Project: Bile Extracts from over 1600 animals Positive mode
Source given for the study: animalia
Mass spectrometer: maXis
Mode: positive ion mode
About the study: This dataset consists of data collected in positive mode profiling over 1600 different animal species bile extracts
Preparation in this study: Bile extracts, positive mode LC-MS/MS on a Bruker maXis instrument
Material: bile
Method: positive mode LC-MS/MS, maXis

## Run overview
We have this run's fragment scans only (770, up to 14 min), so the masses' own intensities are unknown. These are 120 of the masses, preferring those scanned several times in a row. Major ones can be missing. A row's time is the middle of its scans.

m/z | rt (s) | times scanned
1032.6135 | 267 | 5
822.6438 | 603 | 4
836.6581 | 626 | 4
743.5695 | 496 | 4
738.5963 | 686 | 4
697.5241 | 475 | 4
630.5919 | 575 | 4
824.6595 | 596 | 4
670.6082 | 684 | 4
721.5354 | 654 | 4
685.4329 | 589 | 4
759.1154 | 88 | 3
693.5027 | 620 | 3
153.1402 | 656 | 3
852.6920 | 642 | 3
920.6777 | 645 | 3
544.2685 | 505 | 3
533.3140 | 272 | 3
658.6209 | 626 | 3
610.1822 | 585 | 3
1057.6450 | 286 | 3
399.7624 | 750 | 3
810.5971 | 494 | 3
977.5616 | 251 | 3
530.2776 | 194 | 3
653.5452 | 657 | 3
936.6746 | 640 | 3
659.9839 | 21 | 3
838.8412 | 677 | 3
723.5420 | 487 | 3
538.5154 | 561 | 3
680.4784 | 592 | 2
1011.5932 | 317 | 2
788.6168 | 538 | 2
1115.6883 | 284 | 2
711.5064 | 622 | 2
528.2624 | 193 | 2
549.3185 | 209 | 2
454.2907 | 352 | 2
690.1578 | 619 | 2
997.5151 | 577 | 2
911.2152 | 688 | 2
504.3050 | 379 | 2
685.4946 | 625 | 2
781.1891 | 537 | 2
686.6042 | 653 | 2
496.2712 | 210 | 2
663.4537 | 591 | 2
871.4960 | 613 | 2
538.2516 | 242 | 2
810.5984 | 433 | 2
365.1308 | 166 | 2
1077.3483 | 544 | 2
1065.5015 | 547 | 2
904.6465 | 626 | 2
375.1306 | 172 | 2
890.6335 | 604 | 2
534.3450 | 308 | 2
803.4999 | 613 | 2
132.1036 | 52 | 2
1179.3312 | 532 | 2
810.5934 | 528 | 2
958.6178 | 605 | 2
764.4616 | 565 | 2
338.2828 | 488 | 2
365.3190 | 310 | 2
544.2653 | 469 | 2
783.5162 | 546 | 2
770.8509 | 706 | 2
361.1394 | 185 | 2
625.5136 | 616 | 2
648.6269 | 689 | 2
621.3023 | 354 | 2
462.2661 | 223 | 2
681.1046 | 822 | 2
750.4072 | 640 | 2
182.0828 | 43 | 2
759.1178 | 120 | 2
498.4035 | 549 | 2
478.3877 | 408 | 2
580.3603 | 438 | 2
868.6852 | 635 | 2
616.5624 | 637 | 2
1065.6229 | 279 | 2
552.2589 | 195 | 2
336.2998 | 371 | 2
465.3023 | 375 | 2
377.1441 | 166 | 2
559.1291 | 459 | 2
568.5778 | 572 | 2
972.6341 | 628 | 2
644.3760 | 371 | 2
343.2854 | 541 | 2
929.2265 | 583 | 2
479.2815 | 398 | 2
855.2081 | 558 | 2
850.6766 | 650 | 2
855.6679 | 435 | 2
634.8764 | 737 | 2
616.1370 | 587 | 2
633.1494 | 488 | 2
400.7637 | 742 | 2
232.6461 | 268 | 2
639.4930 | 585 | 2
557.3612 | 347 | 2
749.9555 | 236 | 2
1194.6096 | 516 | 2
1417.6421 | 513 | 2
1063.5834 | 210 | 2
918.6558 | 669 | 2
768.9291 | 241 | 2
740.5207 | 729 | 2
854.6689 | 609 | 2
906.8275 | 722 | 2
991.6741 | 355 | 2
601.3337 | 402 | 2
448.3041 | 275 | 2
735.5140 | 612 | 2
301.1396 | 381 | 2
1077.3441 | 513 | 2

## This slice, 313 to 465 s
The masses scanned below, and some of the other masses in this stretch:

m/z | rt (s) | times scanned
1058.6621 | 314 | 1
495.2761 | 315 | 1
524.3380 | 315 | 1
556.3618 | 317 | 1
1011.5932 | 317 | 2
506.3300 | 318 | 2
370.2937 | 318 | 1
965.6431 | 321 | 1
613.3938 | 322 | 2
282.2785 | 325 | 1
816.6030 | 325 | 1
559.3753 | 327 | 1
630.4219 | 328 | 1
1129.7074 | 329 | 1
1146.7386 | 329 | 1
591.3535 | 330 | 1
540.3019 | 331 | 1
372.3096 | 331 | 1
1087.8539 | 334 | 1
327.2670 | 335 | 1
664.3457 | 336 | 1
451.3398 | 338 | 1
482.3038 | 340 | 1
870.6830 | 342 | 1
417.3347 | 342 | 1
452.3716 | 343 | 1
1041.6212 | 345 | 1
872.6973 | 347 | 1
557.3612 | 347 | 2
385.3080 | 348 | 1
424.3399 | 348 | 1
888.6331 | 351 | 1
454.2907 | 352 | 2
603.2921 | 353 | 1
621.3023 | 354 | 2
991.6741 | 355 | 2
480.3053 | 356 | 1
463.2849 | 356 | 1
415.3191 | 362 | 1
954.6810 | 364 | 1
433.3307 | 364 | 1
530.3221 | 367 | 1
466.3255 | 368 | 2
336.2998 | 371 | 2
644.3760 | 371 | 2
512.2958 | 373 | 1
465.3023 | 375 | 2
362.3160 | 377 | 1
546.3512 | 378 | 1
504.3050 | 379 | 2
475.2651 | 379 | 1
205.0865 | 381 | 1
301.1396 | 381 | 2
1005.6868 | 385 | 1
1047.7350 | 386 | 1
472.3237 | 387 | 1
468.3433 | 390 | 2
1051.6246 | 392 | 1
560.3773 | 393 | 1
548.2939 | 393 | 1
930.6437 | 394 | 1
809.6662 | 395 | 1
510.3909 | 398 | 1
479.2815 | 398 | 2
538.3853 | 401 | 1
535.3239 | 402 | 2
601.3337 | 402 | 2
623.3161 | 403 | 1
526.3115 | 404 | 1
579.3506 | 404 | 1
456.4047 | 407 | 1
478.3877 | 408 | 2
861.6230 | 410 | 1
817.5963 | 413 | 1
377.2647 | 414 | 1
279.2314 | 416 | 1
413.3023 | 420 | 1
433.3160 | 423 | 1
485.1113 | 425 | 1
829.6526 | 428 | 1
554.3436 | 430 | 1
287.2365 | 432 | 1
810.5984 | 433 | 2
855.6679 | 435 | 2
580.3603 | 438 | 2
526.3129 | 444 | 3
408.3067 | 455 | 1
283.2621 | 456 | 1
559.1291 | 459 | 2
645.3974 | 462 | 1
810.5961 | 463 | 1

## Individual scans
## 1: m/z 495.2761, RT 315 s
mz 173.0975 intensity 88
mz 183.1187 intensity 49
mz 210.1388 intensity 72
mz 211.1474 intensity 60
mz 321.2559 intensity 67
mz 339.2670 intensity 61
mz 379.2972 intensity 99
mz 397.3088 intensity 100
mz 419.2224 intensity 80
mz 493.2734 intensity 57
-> Likely formula C27H46O8S ([M+H-2H2O]+, ion C27H43O6S+). A better scan would help confirm this. Confidence 0.76.
Fragment ions:
397.3088 = C27H41O2+ (loss of H2O4S)
339.2670 = C24H35O+
211.1474 = C16H19+
183.1187 = C14H15+
173.0975 = C12H13O+

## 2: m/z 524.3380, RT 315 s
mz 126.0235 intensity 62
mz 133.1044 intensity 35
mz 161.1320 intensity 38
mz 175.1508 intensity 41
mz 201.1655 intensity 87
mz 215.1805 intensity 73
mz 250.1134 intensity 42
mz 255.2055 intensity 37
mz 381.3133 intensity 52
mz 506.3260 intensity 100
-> The ion is C29H50NO5S+. Confidence 1.00. Class: Steroids and steroid derivatives.
Fragment ions:
250.1134 = C10H20NO4S+
215.1805 = C16H23+
201.1655 = C15H21+
161.1320 = C12H17+
133.1044 = C7H17S+
126.0235 = C2H8NO3S+

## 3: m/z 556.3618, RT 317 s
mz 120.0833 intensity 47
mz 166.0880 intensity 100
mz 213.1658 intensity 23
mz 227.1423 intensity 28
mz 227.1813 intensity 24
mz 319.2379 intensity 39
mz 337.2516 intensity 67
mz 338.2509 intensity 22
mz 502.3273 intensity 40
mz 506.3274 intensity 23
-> [M+H]+ of C33H49NO6: Phe-CA, CC(CCC(=O)NC(Cc1ccccc1)C(=O)O)C1CCC2C3C(O)CC4CC(O)CCC4(C)C3CC(O)C12C, or an isomer much like it. Confidence 0.93. Class: Steroids and steroid derivatives.
Fragment ions:
506.3274 = C32H44NO4+
502.3273 = C30H46O6+•
338.2509 = C23H32NO+
337.2516 = C24H33O+
227.1813 = C17H23+
227.1423 = C16H19O+
213.1658 = C16H21+
166.0880 = C9H12NO2+
Ranked candidates for C33H49NO6 [M+H]+:
Phe-CA, CC(CCC(=O)NC(Cc1ccccc1)C(=O)O)C1CCC2C3C(O)CC4CC(O)CCC4(C)C3CC(O)C12C 10%
Phe-gMCA, CC(CCC(=O)NC(Cc1ccccc1)C(=O)O)C1CCC2C3C(O)C(O)C4CC(O)CCC4(C)C3CCC12C (in silico) 3%
something else 87%

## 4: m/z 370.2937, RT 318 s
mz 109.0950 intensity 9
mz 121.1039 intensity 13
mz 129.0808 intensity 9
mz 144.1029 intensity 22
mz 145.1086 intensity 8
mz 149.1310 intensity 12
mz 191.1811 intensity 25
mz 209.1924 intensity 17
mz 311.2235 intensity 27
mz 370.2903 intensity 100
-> Precursor loses C3H9N to 311.2235. Tentative formulas, best first: C21H40NO4+, score 0.55. If C21H40NO4+: assigned ions: 311.2235 C18H31O4+, 209.1924 C14H25O+, 191.1811 C14H23+.

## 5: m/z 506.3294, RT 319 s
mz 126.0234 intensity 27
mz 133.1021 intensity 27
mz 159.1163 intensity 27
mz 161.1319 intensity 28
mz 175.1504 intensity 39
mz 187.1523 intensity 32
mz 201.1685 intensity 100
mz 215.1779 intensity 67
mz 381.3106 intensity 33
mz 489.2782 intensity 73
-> Likely formula C29H51NO6S ([M+H-2H2O]+, ion C29H48NO4S+). Confidence 0.90. Class: Steroids and steroid derivatives.
Fragment ions:
201.1685 = C12H25S+
187.1523 = C11H23S+
161.1319 = C12H17+
159.1163 = C12H15+
133.1021 = C10H13+
126.0234 = C2H8NO3S+
Ranked candidates for C29H51NO6S [M+H-2H2O]+:
3alpha,7alpha-dihydroxy-5beta-cholestan-26-oyl taurine, CC(CCCC(C)C1CCC2C3C(O)CC4CC(O)CCC4(C)C3CCC12C)C(=O)NCCS(=O)(=O)O 48%
something else 52%

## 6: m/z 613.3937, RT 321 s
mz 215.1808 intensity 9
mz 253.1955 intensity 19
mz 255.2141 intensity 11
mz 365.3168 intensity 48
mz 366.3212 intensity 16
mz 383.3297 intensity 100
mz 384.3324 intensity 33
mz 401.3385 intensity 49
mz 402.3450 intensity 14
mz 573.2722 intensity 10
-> The ion is C33H57O10+. A better scan would help confirm this.

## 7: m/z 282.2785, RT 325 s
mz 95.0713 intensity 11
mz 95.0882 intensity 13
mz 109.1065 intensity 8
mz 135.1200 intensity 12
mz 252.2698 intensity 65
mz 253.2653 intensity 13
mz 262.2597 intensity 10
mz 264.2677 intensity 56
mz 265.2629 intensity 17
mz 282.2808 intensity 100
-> Likely formula C18H35NO ([M+H]+, ion C18H36NO+). Confidence 0.90.
Fragment ions:
282.2808 = C18H36NO+ precursor
264.2677 = C18H34N+ (loss of H2O)
252.2698 = C17H34N+ (loss of CH2O)

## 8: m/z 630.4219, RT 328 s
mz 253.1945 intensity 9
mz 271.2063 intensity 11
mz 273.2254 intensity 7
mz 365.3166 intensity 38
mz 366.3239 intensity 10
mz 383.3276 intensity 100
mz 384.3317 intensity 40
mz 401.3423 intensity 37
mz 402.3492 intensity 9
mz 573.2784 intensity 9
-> Likely formula C33H56O10 ([M+NH4]+, ion C33H60NO10+).

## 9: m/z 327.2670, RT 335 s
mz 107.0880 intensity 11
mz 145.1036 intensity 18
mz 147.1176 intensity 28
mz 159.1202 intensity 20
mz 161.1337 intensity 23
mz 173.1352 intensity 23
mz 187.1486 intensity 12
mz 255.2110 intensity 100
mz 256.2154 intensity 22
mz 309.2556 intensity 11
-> The ion is C23H35O+. Confidence 1.00. Class: Steroids and steroid derivatives.
Fragment ions:
255.2110 = C19H27+ (loss of C4H8O)
187.1486 = C14H19+
161.1337 = C12H17+
147.1176 = C11H15+
Ranked candidates:
CC(=O)C(C)C1CCC2C3CC=C4CC(O)CCC4(C)C3CCC12C as [M+H-H2O]+ 13%
CC(=O)C(C)C1CCC2C3CCC4CC(O)CCC4(C)C3CC(O)C12C as [M+H-2H2O]+ (in silico) 11%
C=C=CC(O)C1CCC2C3CCC4CC(O)CCC4(C)C3CCC12C as [M+H-H2O]+ 3%
something else 73%

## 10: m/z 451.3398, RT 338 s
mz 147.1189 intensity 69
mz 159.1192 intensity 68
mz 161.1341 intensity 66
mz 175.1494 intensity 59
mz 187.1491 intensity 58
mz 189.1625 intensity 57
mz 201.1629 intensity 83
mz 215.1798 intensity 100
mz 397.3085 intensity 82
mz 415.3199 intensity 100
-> [M+H]+ of C27H46O5; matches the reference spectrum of CC(CCC(O)C(C)C(=O)O)C1CCC2C3C(O)CC4CC(O)CCC4(C)C3CCC12C.
Fragment ions:
415.3199 = C27H43O3+ (loss of 2 H2O)
215.1798 = C16H23+
187.1491 = C14H19+
175.1494 = C13H19+
161.1341 = C12H17+

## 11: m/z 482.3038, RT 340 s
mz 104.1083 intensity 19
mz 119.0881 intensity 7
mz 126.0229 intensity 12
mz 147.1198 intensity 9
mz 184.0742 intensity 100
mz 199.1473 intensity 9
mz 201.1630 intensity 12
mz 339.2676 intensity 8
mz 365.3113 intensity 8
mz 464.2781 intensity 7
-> Fragments with one fitting formula: 104.1083 C5H14NO+. Commonly read as 104.1083 (choline), though other structures fit.

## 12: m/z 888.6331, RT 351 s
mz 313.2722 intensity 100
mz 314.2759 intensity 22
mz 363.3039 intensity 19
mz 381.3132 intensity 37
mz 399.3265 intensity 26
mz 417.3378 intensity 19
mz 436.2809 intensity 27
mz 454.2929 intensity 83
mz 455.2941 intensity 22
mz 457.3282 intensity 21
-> Best ion formula, uncertain: C54H88NaO8+. The selected precursor is its M+1 isotope peak. Confidence 0.63.

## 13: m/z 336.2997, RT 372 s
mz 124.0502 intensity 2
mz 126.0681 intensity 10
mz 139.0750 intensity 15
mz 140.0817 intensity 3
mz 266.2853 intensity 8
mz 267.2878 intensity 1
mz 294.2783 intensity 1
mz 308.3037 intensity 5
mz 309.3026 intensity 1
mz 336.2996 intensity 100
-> Best ion formula, uncertain: C20H38N3O+. A better scan would help confirm this. Confidence 0.72.
Fragment ions:
336.2996 = C20H38N3O+ precursor
294.2783 = C19H36NO+ (loss of CH2N2)
266.2853 = C18H36N+ (loss of C2H2N2O)
140.0817 = C6H10N3O+
139.0750 = C6H9N3O+•
124.0502 = C5H6N3O+

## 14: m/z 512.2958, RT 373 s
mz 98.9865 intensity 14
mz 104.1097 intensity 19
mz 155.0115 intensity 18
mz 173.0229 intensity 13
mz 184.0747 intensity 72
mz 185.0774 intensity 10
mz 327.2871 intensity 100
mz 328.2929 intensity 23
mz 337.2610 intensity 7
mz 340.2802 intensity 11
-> The ion is C23H47NO9P+.

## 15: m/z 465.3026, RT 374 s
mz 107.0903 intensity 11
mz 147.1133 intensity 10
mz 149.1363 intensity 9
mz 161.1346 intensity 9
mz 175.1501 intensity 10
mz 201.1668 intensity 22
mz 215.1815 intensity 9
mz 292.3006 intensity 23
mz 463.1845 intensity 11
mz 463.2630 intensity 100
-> The ion is C27H45O4S+. A better scan would help confirm this. Much of the strong signal is not assigned to this ion.

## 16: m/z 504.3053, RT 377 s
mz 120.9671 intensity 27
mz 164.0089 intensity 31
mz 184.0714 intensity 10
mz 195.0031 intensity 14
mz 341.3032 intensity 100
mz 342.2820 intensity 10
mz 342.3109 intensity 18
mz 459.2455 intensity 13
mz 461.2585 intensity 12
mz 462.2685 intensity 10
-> The ion is C23H48NNaO7P+. A better scan would help confirm this.

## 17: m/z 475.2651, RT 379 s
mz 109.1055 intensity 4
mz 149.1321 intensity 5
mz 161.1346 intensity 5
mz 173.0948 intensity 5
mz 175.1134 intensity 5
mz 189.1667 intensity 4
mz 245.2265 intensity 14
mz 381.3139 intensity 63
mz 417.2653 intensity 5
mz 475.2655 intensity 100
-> Best ion formula, uncertain: C25H40NaO7+.

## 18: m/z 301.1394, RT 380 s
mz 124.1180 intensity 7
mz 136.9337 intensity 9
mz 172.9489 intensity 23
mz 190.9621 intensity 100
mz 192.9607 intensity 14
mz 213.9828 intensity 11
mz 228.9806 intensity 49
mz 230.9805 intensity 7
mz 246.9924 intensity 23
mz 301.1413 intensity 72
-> Best ion formula, uncertain: C16H22NaO4+. Another ion of the same compound would help confirm this. Much of the strong signal is not assigned to this ion.

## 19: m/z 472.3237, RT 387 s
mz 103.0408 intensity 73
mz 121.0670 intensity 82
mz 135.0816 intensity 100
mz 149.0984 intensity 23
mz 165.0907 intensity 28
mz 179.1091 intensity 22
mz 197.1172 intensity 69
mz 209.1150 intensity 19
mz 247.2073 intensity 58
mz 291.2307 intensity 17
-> Fragments with one fitting formula: 135.0816 C9H11O+.

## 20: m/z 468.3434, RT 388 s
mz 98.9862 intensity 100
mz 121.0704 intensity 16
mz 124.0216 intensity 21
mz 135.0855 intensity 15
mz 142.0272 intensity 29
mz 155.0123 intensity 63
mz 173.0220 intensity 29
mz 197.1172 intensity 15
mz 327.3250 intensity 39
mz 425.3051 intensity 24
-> Likely the lipid LPE O-18:0 (C23H50NO6P, [M+H]+). Confidence 0.85.
Fragment ions:
425.3051 = C21H46O6P+ (loss of C2H5N)
327.3250 = C21H43O2+
197.1172 = C11H17O3+
173.0220 = C3H10O6P+
142.0272 = C2H9NO4P+

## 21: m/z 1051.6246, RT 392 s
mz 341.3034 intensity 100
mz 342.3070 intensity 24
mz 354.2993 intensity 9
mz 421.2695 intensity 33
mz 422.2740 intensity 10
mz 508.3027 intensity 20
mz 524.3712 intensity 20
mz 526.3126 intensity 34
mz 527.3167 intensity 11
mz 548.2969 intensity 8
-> The ion is C48H97N2O18P2+.

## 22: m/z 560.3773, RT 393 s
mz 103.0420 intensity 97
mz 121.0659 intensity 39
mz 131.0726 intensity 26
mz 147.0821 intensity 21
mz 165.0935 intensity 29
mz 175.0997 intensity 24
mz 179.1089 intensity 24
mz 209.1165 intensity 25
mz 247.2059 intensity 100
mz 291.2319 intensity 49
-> Best ion formula, uncertain: C29H54NO9+. Confidence 0.52.
Fragment ions:
291.2319 = C19H31O2+
247.2059 = C17H27O+
209.1165 = C12H17O3+
175.0997 = C11H13NO+•
147.0821 = C10H11O+
131.0726 = C9H9N+•
121.0659 = C8H9O+
103.0420 = C7H5N+•

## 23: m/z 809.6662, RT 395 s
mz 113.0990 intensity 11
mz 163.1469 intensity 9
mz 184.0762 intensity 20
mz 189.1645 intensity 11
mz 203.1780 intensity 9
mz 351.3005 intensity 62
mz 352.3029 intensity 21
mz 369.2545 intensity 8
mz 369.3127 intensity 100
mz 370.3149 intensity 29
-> Best ion formula, uncertain: C52H89O6+. Another ion of the same compound would help confirm this. Much of the strong signal is not assigned to this ion.

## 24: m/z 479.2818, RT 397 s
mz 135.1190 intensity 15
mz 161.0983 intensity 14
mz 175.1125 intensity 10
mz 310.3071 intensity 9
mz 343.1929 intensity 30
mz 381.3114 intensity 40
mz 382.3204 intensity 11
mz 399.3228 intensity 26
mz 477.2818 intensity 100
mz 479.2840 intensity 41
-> Unassigned.

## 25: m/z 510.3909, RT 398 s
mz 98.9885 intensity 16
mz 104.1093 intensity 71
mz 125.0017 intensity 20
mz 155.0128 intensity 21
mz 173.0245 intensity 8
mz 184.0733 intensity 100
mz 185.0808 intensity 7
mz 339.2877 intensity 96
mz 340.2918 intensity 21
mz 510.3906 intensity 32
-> Likely the lipid LPC O-18:0 (C26H56NO6P, [M+H]+).

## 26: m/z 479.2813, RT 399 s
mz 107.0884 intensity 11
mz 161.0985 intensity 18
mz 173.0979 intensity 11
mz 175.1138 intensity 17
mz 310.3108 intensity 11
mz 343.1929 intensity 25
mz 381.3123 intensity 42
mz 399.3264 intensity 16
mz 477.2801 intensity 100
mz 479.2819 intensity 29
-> Best ion formula, uncertain: C27H43O5S+. Another ion of the same compound would help confirm this.

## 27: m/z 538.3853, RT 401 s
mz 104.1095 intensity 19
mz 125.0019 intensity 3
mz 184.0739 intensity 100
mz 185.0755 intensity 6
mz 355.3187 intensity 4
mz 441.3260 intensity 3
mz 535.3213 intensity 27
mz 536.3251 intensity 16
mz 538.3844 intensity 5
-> Likely formula C27H56NO7P ([M+H]+, ion C27H57NO7P+). A better scan would help confirm this. Confidence 0.76.
Fragment ions:
538.3844 = C27H57NO7P+ precursor
184.0739 = C5H15NO4P+

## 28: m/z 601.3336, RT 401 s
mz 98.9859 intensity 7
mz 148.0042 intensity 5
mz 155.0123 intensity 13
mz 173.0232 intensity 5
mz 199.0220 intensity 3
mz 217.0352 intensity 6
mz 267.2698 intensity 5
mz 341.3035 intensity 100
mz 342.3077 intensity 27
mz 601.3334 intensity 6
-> The ion is C27H54O12P+.

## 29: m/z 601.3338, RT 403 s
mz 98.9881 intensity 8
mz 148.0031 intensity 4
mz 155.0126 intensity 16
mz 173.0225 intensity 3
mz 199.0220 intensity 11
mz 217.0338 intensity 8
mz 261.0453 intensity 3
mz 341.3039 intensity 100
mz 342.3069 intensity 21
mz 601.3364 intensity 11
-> Likely the lipid LPI 18:0 (C27H53O12P, [M+H]+). Confidence 0.74.
Fragment ions:
601.3364 = C27H54O12P+ precursor
341.3039 = C21H41O3+
217.0338 = C8H9O7+

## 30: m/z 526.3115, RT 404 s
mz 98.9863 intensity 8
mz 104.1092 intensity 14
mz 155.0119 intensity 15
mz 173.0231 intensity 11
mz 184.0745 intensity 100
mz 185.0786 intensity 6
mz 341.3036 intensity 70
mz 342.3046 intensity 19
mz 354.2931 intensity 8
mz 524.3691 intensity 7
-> Tentatively the lipid LPS 18:0 (C24H48NO9P, [M+H]+). Confidence 0.57.
Fragment ions:
184.0745 = C5H15NO4P+
155.0119 = C3H8O5P+

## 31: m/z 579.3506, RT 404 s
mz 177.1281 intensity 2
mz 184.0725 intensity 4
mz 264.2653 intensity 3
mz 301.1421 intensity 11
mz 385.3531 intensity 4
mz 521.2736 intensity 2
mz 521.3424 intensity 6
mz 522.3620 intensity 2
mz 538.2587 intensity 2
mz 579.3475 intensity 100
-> Unassigned.

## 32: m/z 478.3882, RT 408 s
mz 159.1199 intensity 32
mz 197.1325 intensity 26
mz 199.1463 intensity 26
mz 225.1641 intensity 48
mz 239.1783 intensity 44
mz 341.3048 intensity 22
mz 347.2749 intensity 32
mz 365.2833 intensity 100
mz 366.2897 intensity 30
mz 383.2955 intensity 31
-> Best ion formula, uncertain: C29H52NO4+. Confidence 0.63.
Fragment ions:
383.2955 = C26H39O2+
365.2833 = C26H37O+
347.2749 = C26H35+
341.3048 = C21H41O3+
225.1641 = C17H21+
197.1325 = C15H17+

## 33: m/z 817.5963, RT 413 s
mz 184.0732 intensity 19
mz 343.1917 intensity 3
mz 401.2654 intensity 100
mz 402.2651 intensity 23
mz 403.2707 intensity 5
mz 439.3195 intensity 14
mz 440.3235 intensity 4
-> Best ion formula, uncertain: C48H82NO9+. The selected precursor is its M+1 isotope peak.

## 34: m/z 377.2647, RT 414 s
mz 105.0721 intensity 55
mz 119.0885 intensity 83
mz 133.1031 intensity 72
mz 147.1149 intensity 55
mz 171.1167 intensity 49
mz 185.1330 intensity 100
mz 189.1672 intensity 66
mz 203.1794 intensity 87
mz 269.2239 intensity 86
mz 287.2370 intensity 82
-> Likely the lipid MG 18:2 (C21H38O4, [M+Na]+). Another ion of the same compound would help confirm this. Confidence 0.80.
Fragment ions:
203.1794 = C15H23+
185.1330 = C14H17+
171.1167 = C13H15+

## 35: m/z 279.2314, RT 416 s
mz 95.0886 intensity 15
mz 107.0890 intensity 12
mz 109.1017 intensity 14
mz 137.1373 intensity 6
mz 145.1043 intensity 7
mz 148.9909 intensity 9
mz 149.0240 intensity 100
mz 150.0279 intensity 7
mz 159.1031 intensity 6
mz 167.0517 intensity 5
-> Best ion formula, uncertain: C18H31O2+. Much of the strong signal is not assigned to this ion.

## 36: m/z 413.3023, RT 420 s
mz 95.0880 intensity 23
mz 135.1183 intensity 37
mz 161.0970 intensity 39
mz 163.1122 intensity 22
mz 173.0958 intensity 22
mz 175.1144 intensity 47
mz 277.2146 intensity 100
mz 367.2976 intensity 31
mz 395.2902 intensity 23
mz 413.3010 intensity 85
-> Precursor loses CH2O2 to 367.2976. Fragments with one fitting formula: 135.1183 C10H15+.

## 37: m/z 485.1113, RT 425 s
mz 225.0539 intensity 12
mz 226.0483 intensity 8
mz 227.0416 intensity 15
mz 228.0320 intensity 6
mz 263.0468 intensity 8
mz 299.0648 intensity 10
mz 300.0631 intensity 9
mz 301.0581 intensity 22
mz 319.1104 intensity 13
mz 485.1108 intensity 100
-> Best ion formula, uncertain: C23H21F3N2NaO3S+. Another ion of the same compound would help confirm this. Confidence 0.70.
Fragment ions:
485.1108 = C23H21F3N2NaO3S+ precursor
228.0320 = C7H9F3NO2S+

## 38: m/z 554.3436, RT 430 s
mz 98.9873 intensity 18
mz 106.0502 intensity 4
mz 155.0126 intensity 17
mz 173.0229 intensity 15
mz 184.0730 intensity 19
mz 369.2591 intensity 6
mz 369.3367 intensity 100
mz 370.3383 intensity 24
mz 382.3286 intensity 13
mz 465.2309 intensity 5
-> Likely the lipid LPS 20:0 (C26H52NO9P, [M+H]+). Confidence 0.75.
Fragment ions:
369.3367 = C23H45O3+
184.0730 = C5H15NO4P+

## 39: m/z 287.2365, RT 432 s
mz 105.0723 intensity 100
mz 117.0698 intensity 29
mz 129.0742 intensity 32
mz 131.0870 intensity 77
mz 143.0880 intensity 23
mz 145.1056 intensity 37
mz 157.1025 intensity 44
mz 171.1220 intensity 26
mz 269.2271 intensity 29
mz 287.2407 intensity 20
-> The ion is C20H31O+. A better scan would help confirm this. Much of the strong signal is not assigned to this ion.

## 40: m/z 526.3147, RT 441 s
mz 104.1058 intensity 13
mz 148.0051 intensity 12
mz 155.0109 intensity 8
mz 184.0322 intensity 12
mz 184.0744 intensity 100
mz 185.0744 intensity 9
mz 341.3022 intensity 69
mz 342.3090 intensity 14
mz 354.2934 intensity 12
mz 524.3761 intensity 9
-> Tentatively the lipid LPS 18:0 (C24H48NO9P, [M+H]+). Confidence 0.54.
Fragment ions:
184.0744 = C5H15NO4P+
155.0109 = C3H8O5P+

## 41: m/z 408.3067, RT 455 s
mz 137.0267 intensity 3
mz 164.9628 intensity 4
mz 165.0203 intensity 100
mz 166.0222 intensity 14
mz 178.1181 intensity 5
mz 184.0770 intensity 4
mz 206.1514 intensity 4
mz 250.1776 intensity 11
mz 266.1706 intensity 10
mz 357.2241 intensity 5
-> Best ion formula, uncertain: C24H42NO4+. A better scan would help confirm this.

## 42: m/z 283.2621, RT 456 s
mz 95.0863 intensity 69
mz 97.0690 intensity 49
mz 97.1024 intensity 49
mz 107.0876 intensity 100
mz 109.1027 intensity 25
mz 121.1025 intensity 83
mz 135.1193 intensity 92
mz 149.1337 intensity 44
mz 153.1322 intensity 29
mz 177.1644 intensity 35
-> The ion is C18H35O2+. A better scan would help confirm this. Much of the strong signal is not assigned to this ion.

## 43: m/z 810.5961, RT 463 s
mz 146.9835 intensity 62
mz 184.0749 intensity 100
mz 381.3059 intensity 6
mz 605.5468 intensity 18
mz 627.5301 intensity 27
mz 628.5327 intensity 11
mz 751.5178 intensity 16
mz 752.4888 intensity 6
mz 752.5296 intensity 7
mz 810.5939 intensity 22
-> Likely the lipid PC 38:4 (C46H84NO8P, [M+H]+). A better scan would help confirm this. Confidence 0.83.
Fragment ions:
752.5296 = C42H75NO8P+ (loss of C4H10)
184.0749 = C5H15NO4P+
146.9835 = C4H4O4P+

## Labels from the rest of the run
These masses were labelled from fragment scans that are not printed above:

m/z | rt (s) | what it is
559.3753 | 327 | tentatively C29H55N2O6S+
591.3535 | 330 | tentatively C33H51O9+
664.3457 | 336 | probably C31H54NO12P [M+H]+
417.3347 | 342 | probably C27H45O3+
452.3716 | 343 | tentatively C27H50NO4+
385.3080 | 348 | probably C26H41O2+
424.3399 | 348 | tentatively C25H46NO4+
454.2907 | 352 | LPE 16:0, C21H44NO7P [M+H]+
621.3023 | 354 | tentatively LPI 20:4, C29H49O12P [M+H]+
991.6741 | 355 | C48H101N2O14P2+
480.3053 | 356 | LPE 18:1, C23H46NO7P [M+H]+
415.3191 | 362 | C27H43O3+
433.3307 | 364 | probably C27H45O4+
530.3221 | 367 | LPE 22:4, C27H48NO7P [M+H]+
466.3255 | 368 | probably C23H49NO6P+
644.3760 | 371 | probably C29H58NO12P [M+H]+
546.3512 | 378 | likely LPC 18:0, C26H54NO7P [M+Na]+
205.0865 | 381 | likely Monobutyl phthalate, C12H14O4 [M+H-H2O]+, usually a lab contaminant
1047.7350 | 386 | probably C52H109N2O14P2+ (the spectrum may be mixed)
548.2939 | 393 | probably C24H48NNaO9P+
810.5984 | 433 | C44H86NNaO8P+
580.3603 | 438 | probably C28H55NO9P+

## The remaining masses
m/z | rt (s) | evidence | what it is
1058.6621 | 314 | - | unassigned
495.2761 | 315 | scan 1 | probably C27H46O8S [M+H-2H2O]+
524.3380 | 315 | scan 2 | C29H50NO5S+
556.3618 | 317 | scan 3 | Phe-CA or an isomer, C33H49NO6 [M+H]+
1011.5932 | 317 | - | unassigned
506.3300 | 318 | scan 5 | probably C29H51NO6S [M+H-2H2O]+
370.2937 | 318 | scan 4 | unassigned
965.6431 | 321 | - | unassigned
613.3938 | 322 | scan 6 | probably C33H57O10+
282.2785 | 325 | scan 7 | probably C18H35NO [M+H]+
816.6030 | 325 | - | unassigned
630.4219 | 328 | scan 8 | probably C33H56O10 [M+NH4]+
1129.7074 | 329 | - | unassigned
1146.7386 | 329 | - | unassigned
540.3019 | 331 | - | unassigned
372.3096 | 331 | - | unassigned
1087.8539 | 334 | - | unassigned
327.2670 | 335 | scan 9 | C23H35O+
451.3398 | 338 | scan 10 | putatively CC(CCC(O)C(C)C(=O)O)C1CCC2C3C(O)CC4CC(O)CCC4(C)C3CCC12C, C27H46O5 [M+H]+
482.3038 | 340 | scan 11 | unassigned
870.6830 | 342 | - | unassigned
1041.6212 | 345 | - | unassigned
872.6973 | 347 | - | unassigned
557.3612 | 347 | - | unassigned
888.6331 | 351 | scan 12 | perhaps an isotope peak of C54H88NaO8+
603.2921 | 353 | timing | probably [M+H-H2O]+ of the molecule that gives 621.3023 (tentatively LPI 20:4)
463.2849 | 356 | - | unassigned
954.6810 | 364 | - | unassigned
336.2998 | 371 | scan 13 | tentatively C20H38N3O+
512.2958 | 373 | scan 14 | probably C23H47NO9P+
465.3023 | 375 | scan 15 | probably C27H45O4S+ (the spectrum may be mixed)
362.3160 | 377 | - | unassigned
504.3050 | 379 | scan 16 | probably C23H48NNaO7P+
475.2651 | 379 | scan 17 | tentatively C25H40NaO7+
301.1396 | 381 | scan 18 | tentatively C16H22NaO4+ (the spectrum may be mixed)
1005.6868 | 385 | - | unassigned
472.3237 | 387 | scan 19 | unassigned
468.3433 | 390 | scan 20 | likely LPE O-18:0, C23H50NO6P [M+H]+
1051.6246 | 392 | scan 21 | probably C48H97N2O18P2+
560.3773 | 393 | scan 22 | tentatively C29H54NO9+
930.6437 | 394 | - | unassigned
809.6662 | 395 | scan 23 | tentatively C52H89O6+ (the spectrum may be mixed)
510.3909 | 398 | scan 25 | likely LPC O-18:0, C26H56NO6P [M+H]+
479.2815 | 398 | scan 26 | tentatively C27H43O5S+
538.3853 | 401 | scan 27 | probably C27H56NO7P [M+H]+
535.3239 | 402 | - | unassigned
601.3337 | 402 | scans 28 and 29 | likely LPI 18:0, C27H53O12P [M+H]+
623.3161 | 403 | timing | probably [M+Na]+ of the molecule that gives 601.3337 (likely LPI 18:0)
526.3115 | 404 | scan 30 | tentatively LPS 18:0, C24H48NO9P [M+H]+
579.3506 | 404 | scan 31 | unassigned
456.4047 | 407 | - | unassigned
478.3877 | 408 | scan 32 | tentatively C29H52NO4+
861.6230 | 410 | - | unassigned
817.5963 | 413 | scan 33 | perhaps an isotope peak of C48H82NO9+
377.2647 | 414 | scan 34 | likely MG 18:2, C21H38O4 [M+Na]+
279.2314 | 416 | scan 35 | tentatively C18H31O2+ (the spectrum may be mixed)
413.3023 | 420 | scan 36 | unassigned
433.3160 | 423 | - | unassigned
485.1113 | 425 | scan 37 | tentatively C23H21F3N2NaO3S+
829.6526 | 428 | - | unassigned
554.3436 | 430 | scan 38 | likely LPS 20:0, C26H52NO9P [M+H]+
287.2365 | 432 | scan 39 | probably C20H31O+ (the spectrum may be mixed)
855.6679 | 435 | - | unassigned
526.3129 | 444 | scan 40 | tentatively LPS 18:0, C24H48NO9P [M+H]+
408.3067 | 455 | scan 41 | tentatively C24H42NO4+
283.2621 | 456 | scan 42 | probably C18H35O2+ (the spectrum may be mixed)
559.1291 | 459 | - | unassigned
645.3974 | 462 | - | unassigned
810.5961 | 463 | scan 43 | likely PC 38:4, C46H84NO8P [M+H]+

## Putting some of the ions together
- At 354 s, 2 masses probably come from one molecule, tentatively LPI 20:4 (C29H49O12P): 621.3023 [M+H]+ and 603.2921 [M+H-H2O]+.
- At 402 s, 2 masses probably come from one molecule, likely LPI 18:0 (C27H53O12P): 601.3337 [M+H]+ and 623.3161 [M+Na]+.